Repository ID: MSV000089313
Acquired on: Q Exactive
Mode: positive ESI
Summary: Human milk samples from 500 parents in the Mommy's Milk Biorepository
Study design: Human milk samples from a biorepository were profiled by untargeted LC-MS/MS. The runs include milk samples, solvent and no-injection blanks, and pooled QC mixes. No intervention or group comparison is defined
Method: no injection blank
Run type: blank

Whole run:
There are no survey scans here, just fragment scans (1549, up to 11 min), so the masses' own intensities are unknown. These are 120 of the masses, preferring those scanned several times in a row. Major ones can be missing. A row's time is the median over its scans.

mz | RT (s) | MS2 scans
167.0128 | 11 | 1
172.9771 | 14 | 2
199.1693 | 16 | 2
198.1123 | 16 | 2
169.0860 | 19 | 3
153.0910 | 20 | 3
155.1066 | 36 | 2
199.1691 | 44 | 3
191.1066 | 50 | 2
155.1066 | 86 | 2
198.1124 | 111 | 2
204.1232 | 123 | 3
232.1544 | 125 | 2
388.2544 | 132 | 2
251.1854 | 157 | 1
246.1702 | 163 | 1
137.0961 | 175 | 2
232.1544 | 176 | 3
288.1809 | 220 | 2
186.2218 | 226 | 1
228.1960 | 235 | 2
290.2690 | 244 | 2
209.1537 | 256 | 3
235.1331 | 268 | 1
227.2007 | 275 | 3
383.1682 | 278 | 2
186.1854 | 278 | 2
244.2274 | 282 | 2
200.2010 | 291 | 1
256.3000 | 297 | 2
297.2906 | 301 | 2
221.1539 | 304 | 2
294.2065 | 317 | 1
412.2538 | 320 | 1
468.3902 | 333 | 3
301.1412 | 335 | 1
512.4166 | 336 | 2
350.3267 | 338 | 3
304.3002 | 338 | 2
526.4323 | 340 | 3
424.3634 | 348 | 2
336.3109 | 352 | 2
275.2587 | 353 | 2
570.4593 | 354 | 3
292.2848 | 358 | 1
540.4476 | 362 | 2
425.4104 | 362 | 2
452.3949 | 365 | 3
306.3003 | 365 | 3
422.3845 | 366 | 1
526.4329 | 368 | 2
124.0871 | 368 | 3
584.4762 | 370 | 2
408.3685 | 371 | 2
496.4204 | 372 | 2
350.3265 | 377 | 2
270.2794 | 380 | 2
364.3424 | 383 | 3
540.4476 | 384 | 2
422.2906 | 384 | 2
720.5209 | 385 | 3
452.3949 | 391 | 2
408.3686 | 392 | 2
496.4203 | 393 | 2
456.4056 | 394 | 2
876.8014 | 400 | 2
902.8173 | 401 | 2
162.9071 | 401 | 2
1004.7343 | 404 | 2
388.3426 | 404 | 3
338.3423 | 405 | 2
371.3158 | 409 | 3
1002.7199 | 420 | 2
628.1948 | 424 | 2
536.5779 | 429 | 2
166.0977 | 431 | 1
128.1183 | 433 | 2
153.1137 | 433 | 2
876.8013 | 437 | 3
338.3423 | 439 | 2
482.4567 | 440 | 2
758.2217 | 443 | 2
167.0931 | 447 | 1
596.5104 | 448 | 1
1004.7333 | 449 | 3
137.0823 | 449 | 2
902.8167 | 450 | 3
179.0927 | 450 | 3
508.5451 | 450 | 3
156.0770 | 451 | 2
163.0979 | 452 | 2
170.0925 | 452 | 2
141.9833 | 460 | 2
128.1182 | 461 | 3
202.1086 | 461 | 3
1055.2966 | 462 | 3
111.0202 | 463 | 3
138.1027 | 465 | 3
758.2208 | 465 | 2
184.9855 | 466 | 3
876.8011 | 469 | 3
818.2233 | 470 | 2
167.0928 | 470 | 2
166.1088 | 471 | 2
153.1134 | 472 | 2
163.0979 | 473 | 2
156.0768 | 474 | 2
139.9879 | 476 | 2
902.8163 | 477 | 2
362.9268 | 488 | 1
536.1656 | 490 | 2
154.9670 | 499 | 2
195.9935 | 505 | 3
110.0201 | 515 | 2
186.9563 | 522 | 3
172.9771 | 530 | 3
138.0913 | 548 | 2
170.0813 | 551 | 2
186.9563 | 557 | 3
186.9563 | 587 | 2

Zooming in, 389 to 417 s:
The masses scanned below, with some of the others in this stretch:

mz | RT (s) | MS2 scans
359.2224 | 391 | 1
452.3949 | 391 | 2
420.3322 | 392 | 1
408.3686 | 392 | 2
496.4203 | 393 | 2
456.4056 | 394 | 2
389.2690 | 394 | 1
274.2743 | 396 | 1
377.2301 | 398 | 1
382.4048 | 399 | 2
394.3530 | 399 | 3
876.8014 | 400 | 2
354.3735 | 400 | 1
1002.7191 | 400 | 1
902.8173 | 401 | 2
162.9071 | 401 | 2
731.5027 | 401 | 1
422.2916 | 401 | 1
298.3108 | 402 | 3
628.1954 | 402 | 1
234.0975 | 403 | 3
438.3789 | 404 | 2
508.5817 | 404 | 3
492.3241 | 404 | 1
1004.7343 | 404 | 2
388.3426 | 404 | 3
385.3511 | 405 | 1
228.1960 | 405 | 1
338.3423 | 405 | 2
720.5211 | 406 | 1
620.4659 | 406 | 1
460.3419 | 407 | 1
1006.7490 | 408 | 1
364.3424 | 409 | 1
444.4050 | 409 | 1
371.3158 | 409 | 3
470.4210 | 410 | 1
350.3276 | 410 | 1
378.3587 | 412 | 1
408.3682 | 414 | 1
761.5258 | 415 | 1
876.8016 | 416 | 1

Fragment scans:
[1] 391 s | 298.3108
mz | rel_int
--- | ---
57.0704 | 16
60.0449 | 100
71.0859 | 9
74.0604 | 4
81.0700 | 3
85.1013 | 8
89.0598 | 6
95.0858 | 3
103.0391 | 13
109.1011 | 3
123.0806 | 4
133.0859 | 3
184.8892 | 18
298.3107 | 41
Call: Likely formula C19H39NO ([M+H]+, ion C19H40NO+). Estimated probability 0.72.
Peaks:
57.0704 C4H9+
60.0449 C2H6NO+
71.0859 C5H11+
74.0604 C3H8NO+
85.1013 C6H13+
298.3107 C19H40NO+ (precursor)
Candidates for C19H39NO [M+H]+, with the chance of each:
N-heptadecan-2-ylacetamide, CCCCCCCCCCCCCCCC(C)NC(C)=O, p=0.24
N-heptadecylacetamide, CCCCCCCCCCCCCCCCCNC(C)=O, p=0.06
other, p=0.70

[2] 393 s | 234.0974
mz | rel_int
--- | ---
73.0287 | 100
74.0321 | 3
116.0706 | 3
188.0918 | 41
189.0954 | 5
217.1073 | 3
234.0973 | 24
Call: The ion is C9H16NO6+. Estimated probability 0.99.
Peaks:
73.0287 C3H5O2+
188.0918 C8H14NO4+
234.0973 C9H16NO6+ (precursor)
Candidates for C9H15NO6 [M+H]+, with the chance of each:
2-[bis(2-formyloxyethyl)amino]ethyl formate, O=COCCN(CCOC=O)CCOC=O, p=0.42
3-[bis(2-formyloxyethyl)amino]propanoic acid, O=COCCN(CCOC=O)CCC(=O)O, p=0.05
3-[bis(2-carboxyethyl)amino]propanoic acid, O=C(O)CCN(CCC(=O)O)CCC(=O)O, p=0.04
other, p=0.49

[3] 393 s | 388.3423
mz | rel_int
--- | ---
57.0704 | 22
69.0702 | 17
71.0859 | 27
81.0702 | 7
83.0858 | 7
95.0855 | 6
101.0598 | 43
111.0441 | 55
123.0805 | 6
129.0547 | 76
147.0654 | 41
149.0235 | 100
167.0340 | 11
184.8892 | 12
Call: The ion is C22H46NO4+. A better scan would help confirm this. Estimated probability 0.95.
Peaks:
57.0704 C4H9+
69.0702 C5H9+
71.0859 C5H11+
81.0702 C6H9+
83.0858 C6H11+
95.0855 C7H11+
101.0598 C5H9O2+
111.0441 C6H7O2+
123.0805 C8H11O+
129.0547 C6H9O3+
147.0654 C6H11O4+

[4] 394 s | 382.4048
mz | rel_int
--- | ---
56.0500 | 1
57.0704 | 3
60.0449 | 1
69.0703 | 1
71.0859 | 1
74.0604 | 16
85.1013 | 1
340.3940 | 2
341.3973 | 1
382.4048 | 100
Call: [M+H]+ of C25H51NO; a weak lead is N-docosyl-N-methylacetamide, CCCCCCCCCCCCCCCCCCCCCCN(C)C(C)=O or something close to it. Estimated probability 0.51.
Peaks:
56.0500 C3H6N+
57.0704 C4H9+
60.0449 C2H6NO+
71.0859 C5H11+
74.0604 C3H8NO+
85.1013 C6H13+
340.3940 C23H50N+
382.4048 C25H52NO+ (precursor)
Candidates for C25H51NO [M+H]+, with the chance of each:
N-docosyl-N-methylacetamide, CCCCCCCCCCCCCCCCCCCCCCN(C)C(C)=O, p=0.40
other, p=0.60

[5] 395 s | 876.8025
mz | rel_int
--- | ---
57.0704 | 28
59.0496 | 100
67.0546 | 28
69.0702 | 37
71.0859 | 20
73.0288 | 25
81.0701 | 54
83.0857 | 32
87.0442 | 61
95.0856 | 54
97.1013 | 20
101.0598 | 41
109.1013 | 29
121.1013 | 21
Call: Best ion formula, uncertain: C55H106NO6+.
Peaks:
57.0704 C4H9+
59.0496 C3H7O+
67.0546 C5H7+
69.0702 C5H9+
71.0859 C5H11+
73.0288 C3H5O2+
81.0701 C6H9+
83.0857 C6H11+
87.0442 C4H7O2+
95.0856 C7H11+
97.1013 C7H13+
101.0598 C5H9O2+
109.1013 C8H13+
121.1013 C9H13+

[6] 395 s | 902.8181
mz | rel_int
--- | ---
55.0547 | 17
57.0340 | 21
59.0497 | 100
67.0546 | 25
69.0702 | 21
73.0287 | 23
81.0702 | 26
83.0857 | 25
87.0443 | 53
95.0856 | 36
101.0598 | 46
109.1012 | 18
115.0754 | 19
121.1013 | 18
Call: Best ion formula, uncertain: C57H108NO6+.
Peaks:
55.0547 C4H7+
57.0340 C3H5O+
59.0497 C3H7O+
67.0546 C5H7+
69.0702 C5H9+
73.0287 C3H5O2+
81.0702 C6H9+
83.0857 C6H11+
87.0443 C4H7O2+
95.0856 C7H11+
101.0598 C5H9O2+
109.1012 C8H13+
115.0754 C6H11O2+
121.1013 C9H13+

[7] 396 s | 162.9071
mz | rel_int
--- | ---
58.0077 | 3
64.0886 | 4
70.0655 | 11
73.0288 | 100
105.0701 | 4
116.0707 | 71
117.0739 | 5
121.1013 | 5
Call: Not annotated.

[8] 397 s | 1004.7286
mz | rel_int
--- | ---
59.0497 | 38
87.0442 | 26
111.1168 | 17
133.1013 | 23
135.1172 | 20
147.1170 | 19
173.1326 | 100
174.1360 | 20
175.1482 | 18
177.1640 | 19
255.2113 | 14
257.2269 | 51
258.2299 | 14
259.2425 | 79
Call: Small ions: 173.1326 C13H17+, 147.1170 C11H15+, 135.1172 C10H15+, 133.1013 C10H13+, 111.1168 C8H15+, 87.0442 C4H7O2+, 59.0497 C3H7O+.

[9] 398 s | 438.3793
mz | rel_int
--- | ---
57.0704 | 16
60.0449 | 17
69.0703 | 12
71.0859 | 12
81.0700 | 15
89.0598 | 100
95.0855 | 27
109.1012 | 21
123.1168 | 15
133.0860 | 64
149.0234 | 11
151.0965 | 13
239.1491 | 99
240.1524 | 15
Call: Likely formula C23H48O6 ([M+NH4]+, ion C23H52NO6+). Estimated probability 0.88. Class: Organooxygen compounds. A better scan would help confirm this.
Peaks:
57.0704 C4H9+
69.0703 C5H9+
71.0859 C5H11+
81.0700 C6H9+
95.0855 C7H11+
109.1012 C8H13+
123.1168 C9H15+
151.0965 C6H15O4+
239.1491 C10H23O6+
Candidates for C23H48O6 [M+NH4]+, with the chance of each:
2-[2-[2-[2-(2-tridecoxyethoxy)ethoxy]ethoxy]ethoxy]ethanol, CCCCCCCCCCCCCOCCOCCOCCOCCOCCO, p=0.15
CCCCCCCCCCCC(C)OCCOCCOCCOCCOCCO (in silico), p=0.11
other, p=0.74

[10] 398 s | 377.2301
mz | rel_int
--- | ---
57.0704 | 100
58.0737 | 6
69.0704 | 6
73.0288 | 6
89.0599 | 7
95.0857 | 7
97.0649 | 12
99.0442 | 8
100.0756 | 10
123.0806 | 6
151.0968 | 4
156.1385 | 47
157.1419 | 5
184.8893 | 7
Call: Small ions: 156.1385 C9H18NO+, 123.0806 C8H11O+, 100.0756 C5H10NO+, 99.0442 C5H7O2+, 97.0649 C6H9O+, 95.0857 C7H11+, 89.0599 C4H9O2+, 73.0288 C3H5O2+, 69.0704 C5H9+, 57.0704 C4H9+.

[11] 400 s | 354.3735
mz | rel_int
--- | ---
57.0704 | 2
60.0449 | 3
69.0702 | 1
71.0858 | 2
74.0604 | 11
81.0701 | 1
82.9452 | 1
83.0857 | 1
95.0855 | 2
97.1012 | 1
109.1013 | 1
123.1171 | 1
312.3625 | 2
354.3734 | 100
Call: The ion is C23H48NO+. Estimated probability 0.94.
Peaks:
57.0704 C4H9+
60.0449 C2H6NO+
69.0702 C5H9+
71.0858 C5H11+
74.0604 C3H8NO+
81.0701 C6H9+
83.0857 C6H11+
95.0855 C7H11+
97.1012 C7H13+
109.1013 C8H13+
123.1171 C9H15+
312.3625 C21H46N+
354.3734 C23H48NO+ (precursor)

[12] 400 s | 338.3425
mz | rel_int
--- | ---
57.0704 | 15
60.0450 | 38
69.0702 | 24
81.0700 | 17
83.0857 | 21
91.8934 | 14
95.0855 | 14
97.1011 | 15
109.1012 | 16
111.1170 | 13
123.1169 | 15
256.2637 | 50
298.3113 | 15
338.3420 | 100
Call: Probably FA 22:1 amide, C22H43NO, as [M+H]+. Estimated probability 0.80.
Peaks:
57.0704 C4H9+
60.0450 C2H6NO+
69.0702 C5H9+
81.0700 C6H9+
83.0857 C6H11+
95.0855 C7H11+
97.1011 C7H13+
109.1012 C8H13+
111.1170 C8H15+
123.1169 C9H15+
256.2637 C16H34NO+
298.3113 C19H40NO+
338.3420 C22H44NO+ (precursor)

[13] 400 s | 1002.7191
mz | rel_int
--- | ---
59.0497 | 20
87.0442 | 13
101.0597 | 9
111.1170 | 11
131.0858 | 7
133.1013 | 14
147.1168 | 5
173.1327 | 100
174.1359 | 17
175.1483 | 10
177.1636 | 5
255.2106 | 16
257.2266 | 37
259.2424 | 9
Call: Small ions: 173.1327 C13H17+, 147.1168 C11H15+, 133.1013 C10H13+, 131.0858 C10H11+, 111.1170 C8H15+, 101.0597 C5H9O2+, 87.0442 C4H7O2+, 59.0497 C3H7O+.

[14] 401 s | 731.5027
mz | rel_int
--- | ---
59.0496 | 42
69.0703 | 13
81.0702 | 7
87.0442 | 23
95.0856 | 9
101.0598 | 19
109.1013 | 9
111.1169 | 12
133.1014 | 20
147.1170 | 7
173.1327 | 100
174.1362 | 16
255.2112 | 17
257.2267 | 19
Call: Small ions: 173.1327 C13H17+, 147.1170 C11H15+, 133.1014 C10H13+, 111.1169 C8H15+, 109.1013 C8H13+, 101.0598 C5H9O2+, 95.0856 C7H11+, 87.0442 C4H7O2+, 81.0702 C6H9+, 69.0703 C5H9+, 59.0496 C3H7O+.

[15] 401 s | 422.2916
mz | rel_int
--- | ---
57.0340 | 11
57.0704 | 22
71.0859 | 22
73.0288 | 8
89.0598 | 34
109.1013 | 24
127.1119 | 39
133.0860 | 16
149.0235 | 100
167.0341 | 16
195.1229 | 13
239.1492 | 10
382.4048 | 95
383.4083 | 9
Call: Likely formula C24H36O5 ([M+NH4]+, ion C24H40NO5+). Estimated probability 0.93.
Peaks:
57.0340 C3H5O+
57.0704 C4H9+
71.0859 C5H11+
73.0288 C3H5O2+
109.1013 C8H13+
127.1119 C8H15O+
149.0235 C8H5O3+
167.0341 C8H7O4+
195.1229 C8H19O5+

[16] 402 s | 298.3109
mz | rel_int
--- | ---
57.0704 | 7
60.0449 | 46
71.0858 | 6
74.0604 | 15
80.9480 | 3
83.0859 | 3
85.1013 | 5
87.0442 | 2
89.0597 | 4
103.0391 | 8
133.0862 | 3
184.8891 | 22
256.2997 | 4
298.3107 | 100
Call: Likely formula C19H39NO ([M+H]+, ion C19H40NO+). Estimated probability 0.71.
Peaks:
57.0704 C4H9+
60.0449 C2H6NO+
71.0858 C5H11+
74.0604 C3H8NO+
83.0859 C6H11+
85.1013 C6H13+
256.2997 C17H38N+
298.3107 C19H40NO+ (precursor)
Candidates for C19H39NO [M+H]+, with the chance of each:
N-heptadecan-2-ylacetamide, CCCCCCCCCCCCCCCC(C)NC(C)=O, p=0.24
N-heptadecylacetamide, CCCCCCCCCCCCCCCCCNC(C)=O, p=0.06
other, p=0.70

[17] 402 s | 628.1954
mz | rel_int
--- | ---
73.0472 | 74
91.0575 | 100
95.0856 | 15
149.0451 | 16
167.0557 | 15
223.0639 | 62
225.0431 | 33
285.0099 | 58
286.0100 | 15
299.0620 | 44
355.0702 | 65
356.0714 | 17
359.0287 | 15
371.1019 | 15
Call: Reads as siloxane background ion. Estimated probability 0.95.

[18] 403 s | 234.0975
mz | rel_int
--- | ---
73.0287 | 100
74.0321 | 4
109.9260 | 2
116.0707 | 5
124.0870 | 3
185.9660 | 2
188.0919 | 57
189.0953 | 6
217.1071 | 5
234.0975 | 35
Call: The ion is C9H16NO6+. Estimated probability 0.99. Class: Carboxylic acids and derivatives.
Peaks:
73.0287 C3H5O2+
116.0707 C5H10NO2+
188.0919 C8H14NO4+
234.0975 C9H16NO6+ (precursor)
Candidates for C9H15NO6 [M+H]+, with the chance of each:
2-[bis(2-formyloxyethyl)amino]ethyl formate, O=COCCN(CCOC=O)CCOC=O, p=0.42
3-[bis(2-formyloxyethyl)amino]propanoic acid, O=COCCN(CCOC=O)CCC(=O)O, p=0.05
3-[bis(2-carboxyethyl)amino]propanoic acid, O=C(O)CCN(CCC(=O)O)CCC(=O)O, p=0.04
other, p=0.49

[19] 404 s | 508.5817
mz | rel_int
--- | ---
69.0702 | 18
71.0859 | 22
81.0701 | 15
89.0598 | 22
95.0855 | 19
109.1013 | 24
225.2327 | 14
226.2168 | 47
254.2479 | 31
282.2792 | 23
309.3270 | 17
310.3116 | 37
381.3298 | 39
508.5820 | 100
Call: Small ions: 109.1013 C8H13+, 95.0855 C7H11+, 89.0598 C4H9O2+, 81.0701 C6H9+, 71.0859 C5H11+, 69.0702 C5H9+. Often a marker: 89.0598 (polyethylene glycol unit); isomers are possible.

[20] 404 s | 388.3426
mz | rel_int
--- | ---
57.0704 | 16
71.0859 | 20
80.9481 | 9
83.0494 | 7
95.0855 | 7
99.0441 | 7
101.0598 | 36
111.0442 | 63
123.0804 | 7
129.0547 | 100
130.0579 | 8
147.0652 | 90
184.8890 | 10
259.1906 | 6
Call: [M+NH4]+ of C22H42O4, probably Di(2-ethylhexyl) adipate, CCCCC(CC)COC(=O)CCCCC(=O)OCC(CC)CCCC. Estimated probability 0.90.
Peaks:
57.0704 C4H9+ (piece *CCCC)
71.0859 C5H11+
83.0494 C5H7O+
95.0855 C7H11+
99.0441 C5H7O2+
101.0598 C5H9O2+
111.0442 C6H7O2+
123.0804 C8H11O+
129.0547 C6H9O3+
147.0652 C6H11O4+
259.1906 C14H27O4+ (piece *OC(=O)CCCCC(=O)OCC(CC)CCCC)
Candidates for C22H42O4 [M+NH4]+, with the chance of each:
Di(2-ethylhexyl) adipate, CCCCC(CC)COC(=O)CCCCC(=O)OCC(CC)CCCC, p=0.90
other, p=0.10

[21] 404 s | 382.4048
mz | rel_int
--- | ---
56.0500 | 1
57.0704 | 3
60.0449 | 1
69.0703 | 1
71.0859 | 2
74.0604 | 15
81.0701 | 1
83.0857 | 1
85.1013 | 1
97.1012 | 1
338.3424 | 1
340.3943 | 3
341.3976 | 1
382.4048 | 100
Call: The ion is C25H52NO+. Estimated probability 1.00.
Peaks:
56.0500 C3H6N+
57.0704 C4H9+
60.0449 C2H6NO+
69.0703 C5H9+
71.0859 C5H11+
74.0604 C3H8NO+
81.0701 C6H9+
83.0857 C6H11+
85.1013 C6H13+
97.1012 C7H13+
338.3424 C22H44NO+
340.3943 C23H50N+
382.4048 C25H52NO+ (precursor)

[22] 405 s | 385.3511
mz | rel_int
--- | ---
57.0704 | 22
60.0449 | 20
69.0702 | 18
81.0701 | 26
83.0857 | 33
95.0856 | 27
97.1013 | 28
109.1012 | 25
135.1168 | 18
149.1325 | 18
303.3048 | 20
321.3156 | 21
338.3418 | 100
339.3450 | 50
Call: Likely formula C23H45NO3 ([M+H]+, ion C23H46NO3+). The selected precursor is its M+1 isotope peak. Estimated probability 0.91.

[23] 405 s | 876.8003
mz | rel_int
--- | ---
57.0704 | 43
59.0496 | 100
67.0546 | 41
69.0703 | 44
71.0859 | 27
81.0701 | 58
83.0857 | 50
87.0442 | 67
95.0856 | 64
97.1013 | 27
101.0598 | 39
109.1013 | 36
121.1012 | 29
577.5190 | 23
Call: Best ion formula, uncertain: C55H106NO6+.
Peaks:
57.0704 C4H9+
59.0496 C3H7O+
67.0546 C5H7+
69.0703 C5H9+
71.0859 C5H11+
81.0701 C6H9+
83.0857 C6H11+
87.0442 C4H7O2+
95.0856 C7H11+
97.1013 C7H13+
101.0598 C5H9O2+
109.1013 C8H13+
121.1012 C9H13+
577.5190 C37H69O4+

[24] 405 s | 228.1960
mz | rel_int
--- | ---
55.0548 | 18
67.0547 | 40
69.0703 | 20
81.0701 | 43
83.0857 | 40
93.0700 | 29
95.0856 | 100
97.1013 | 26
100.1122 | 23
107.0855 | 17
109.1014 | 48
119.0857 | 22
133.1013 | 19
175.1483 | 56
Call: The ion is C13H26NO2+. Estimated probability 1.00.
Peaks:
55.0548 C4H7+
67.0547 C5H7+
69.0703 C5H9+
81.0701 C6H9+
83.0857 C6H11+
93.0700 C7H9+
95.0856 C7H11+
97.1013 C7H13+
100.1122 C6H14N+
107.0855 C8H11+
109.1014 C8H13+
119.0857 C9H11+
133.1013 C10H13+
175.1483 C13H19+

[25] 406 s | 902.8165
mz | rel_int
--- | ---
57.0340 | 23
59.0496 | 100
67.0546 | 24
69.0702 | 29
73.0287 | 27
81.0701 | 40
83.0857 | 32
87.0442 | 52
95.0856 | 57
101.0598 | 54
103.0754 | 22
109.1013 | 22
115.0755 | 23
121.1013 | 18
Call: Best ion formula, uncertain: C57H108NO6+.
Peaks:
57.0340 C3H5O+
59.0496 C3H7O+
67.0546 C5H7+
69.0702 C5H9+
73.0287 C3H5O2+
81.0701 C6H9+
83.0857 C6H11+
87.0442 C4H7O2+
95.0856 C7H11+
101.0598 C5H9O2+
103.0754 C5H11O2+
109.1013 C8H13+
115.0755 C6H11O2+
121.1013 C9H13+

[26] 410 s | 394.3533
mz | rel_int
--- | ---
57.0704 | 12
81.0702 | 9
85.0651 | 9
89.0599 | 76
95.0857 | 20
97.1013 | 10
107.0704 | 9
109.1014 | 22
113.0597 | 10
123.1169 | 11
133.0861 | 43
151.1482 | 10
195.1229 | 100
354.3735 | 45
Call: Best ion formula, uncertain: C21H48NO5+. Estimated probability 0.52.
Peaks:
57.0704 C4H9+
81.0702 C6H9+
85.0651 C5H9O+
95.0857 C7H11+
97.1013 C7H13+
107.0704 C4H11O3+
109.1014 C8H13+
113.0597 C6H9O2+
123.1169 C9H15+
151.1482 C11H19+
195.1229 C8H19O5+
Candidates for C21H44O5 [M+NH4]+, with the chance of each:
2-[2-[2-(2-tridecoxyethoxy)ethoxy]ethoxy]ethanol, CCCCCCCCCCCCCOCCOCCOCCOCCO, p=0.38
other, p=0.62

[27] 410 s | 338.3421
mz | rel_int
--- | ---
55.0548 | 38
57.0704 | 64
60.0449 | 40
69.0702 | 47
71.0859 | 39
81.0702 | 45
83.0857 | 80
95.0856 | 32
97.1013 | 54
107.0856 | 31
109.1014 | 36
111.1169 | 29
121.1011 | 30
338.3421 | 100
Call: C22H43NO, [M+H]+: FA 22:1 amide or an isomer (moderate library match). Double-bond position and branching are not determined.
Peaks:
55.0548 C4H7+
57.0704 C4H9+
69.0702 C5H9+
71.0859 C5H11+
81.0702 C6H9+
83.0857 C6H11+
95.0856 C7H11+
97.1013 C7H13+
107.0856 C8H11+
109.1014 C8H13+
111.1169 C8H15+
121.1011 C9H13+
338.3421 C22H44NO+ (precursor)

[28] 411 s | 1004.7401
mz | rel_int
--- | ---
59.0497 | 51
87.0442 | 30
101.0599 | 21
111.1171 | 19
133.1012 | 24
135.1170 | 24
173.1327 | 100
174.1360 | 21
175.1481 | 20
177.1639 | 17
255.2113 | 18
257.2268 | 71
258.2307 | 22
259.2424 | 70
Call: Small ions: 173.1327 C13H17+, 135.1170 C10H15+, 133.1012 C10H13+, 111.1171 C8H15+, 101.0599 C5H9O2+, 87.0442 C4H7O2+, 59.0497 C3H7O+.

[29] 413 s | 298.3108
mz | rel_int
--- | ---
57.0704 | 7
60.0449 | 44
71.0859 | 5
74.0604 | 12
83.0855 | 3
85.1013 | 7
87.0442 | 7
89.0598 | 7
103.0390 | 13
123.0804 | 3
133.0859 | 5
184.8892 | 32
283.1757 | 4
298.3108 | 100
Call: Likely formula C19H39NO ([M+H]+, ion C19H40NO+). Estimated probability 0.71.
Peaks:
57.0704 C4H9+
60.0449 C2H6NO+
71.0859 C5H11+
74.0604 C3H8NO+
83.0855 C6H11+
85.1013 C6H13+
298.3108 C19H40NO+ (precursor)
Candidates for C19H39NO [M+H]+, with the chance of each:
N-heptadecan-2-ylacetamide, CCCCCCCCCCCCCCCC(C)NC(C)=O, p=0.24
N-heptadecylacetamide, CCCCCCCCCCCCCCCCCNC(C)=O, p=0.06
other, p=0.70

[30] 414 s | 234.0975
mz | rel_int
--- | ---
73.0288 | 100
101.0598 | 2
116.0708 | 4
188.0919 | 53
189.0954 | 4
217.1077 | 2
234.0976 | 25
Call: The ion is C9H16NO6+. Estimated probability 0.99.
Peaks:
73.0288 C3H5O2+
188.0919 C8H14NO4+
234.0976 C9H16NO6+ (precursor)
Candidates for C9H15NO6 [M+H]+, with the chance of each:
2-[bis(2-formyloxyethyl)amino]ethyl formate, O=COCCN(CCOC=O)CCOC=O, p=0.42
3-[bis(2-formyloxyethyl)amino]propanoic acid, O=COCCN(CCOC=O)CCC(=O)O, p=0.05
3-[bis(2-carboxyethyl)amino]propanoic acid, O=C(O)CCN(CCC(=O)O)CCC(=O)O, p=0.04
other, p=0.49

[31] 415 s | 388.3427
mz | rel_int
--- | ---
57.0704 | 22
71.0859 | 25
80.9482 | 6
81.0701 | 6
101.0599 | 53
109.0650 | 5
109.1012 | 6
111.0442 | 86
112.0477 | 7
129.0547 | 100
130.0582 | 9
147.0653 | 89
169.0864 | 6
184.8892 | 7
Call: Di(2-ethylhexyl) adipate, CCCCC(CC)COC(=O)CCCCC(=O)OCC(CC)CCCC; C22H42O4, [M+NH4]+. No standard was run. Estimated probability 0.90. Class: Fatty Acyls.
Peaks:
57.0704 C4H9+ (piece *CCCC)
71.0859 C5H11+
81.0701 C6H9+
101.0599 C5H9O2+
109.0650 C7H9O+
109.1012 C8H13+
111.0442 C6H7O2+
129.0547 C6H9O3+
147.0653 C6H11O4+
169.0864 C9H13O3+
Candidates for C22H42O4 [M+NH4]+, with the chance of each:
Di(2-ethylhexyl) adipate, CCCCC(CC)COC(=O)CCCCC(=O)OCC(CC)CCCC, p=0.90
other, p=0.10

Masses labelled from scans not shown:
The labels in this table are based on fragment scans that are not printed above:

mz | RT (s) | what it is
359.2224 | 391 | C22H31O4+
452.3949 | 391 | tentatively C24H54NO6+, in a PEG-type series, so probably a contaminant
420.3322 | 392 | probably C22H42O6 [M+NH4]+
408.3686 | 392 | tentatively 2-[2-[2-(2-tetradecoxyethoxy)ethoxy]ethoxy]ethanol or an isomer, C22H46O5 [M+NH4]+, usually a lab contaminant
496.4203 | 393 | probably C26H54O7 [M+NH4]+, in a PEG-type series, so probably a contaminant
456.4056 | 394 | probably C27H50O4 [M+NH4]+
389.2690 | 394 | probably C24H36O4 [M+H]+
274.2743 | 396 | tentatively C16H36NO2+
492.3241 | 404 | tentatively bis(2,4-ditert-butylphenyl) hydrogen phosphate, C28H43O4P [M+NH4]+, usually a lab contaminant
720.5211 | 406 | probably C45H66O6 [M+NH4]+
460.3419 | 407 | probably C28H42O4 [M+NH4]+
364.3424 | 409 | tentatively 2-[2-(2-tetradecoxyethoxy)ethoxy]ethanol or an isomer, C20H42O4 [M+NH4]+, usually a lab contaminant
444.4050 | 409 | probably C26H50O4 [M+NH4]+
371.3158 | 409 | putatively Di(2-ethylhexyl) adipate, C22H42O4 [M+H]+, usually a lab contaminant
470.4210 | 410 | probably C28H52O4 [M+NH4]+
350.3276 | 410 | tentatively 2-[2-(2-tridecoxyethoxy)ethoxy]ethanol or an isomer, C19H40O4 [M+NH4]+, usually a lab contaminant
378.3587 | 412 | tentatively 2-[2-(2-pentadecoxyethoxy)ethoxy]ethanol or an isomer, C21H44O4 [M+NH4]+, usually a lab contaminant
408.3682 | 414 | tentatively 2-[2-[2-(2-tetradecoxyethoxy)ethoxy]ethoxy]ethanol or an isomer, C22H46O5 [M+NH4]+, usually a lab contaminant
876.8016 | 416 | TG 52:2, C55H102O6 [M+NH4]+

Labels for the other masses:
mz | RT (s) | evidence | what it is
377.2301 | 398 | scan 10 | unknown
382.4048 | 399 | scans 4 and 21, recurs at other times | tentatively N-docosyl-N-methylacetamide or an isomer, C25H51NO [M+H]+ (perhaps background, or a peak's tail)
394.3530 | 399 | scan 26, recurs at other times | tentatively C21H48NO5+ (perhaps background, or a peak's tail)
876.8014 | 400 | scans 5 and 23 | tentatively C55H106NO6+
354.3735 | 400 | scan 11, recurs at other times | C23H48NO+ (perhaps background, or a peak's tail)
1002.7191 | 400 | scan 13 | unknown
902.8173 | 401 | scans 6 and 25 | tentatively C57H108NO6+
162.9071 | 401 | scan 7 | unknown
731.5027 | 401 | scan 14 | unknown
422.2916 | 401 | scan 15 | probably C24H36O5 [M+NH4]+
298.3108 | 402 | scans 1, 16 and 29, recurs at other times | probably C19H39NO [M+H]+ (perhaps background, or a peak's tail)
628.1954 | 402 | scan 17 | probably a siloxane background ion
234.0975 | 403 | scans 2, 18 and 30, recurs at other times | C9H16NO6+ (perhaps background, or a peak's tail)
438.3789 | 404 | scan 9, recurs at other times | probably C23H48O6 [M+NH4]+ (perhaps background, or a peak's tail)
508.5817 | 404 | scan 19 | unknown
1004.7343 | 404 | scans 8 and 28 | unknown
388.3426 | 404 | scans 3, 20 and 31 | likely Di(2-ethylhexyl) adipate, C22H42O4 [M+NH4]+, usually a lab contaminant
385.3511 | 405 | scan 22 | perhaps an isotope peak of C23H46NO3+
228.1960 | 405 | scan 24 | C13H26NO2+
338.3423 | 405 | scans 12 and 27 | likely FA 22:1 amide, C22H43NO [M+H]+, usually a lab contaminant
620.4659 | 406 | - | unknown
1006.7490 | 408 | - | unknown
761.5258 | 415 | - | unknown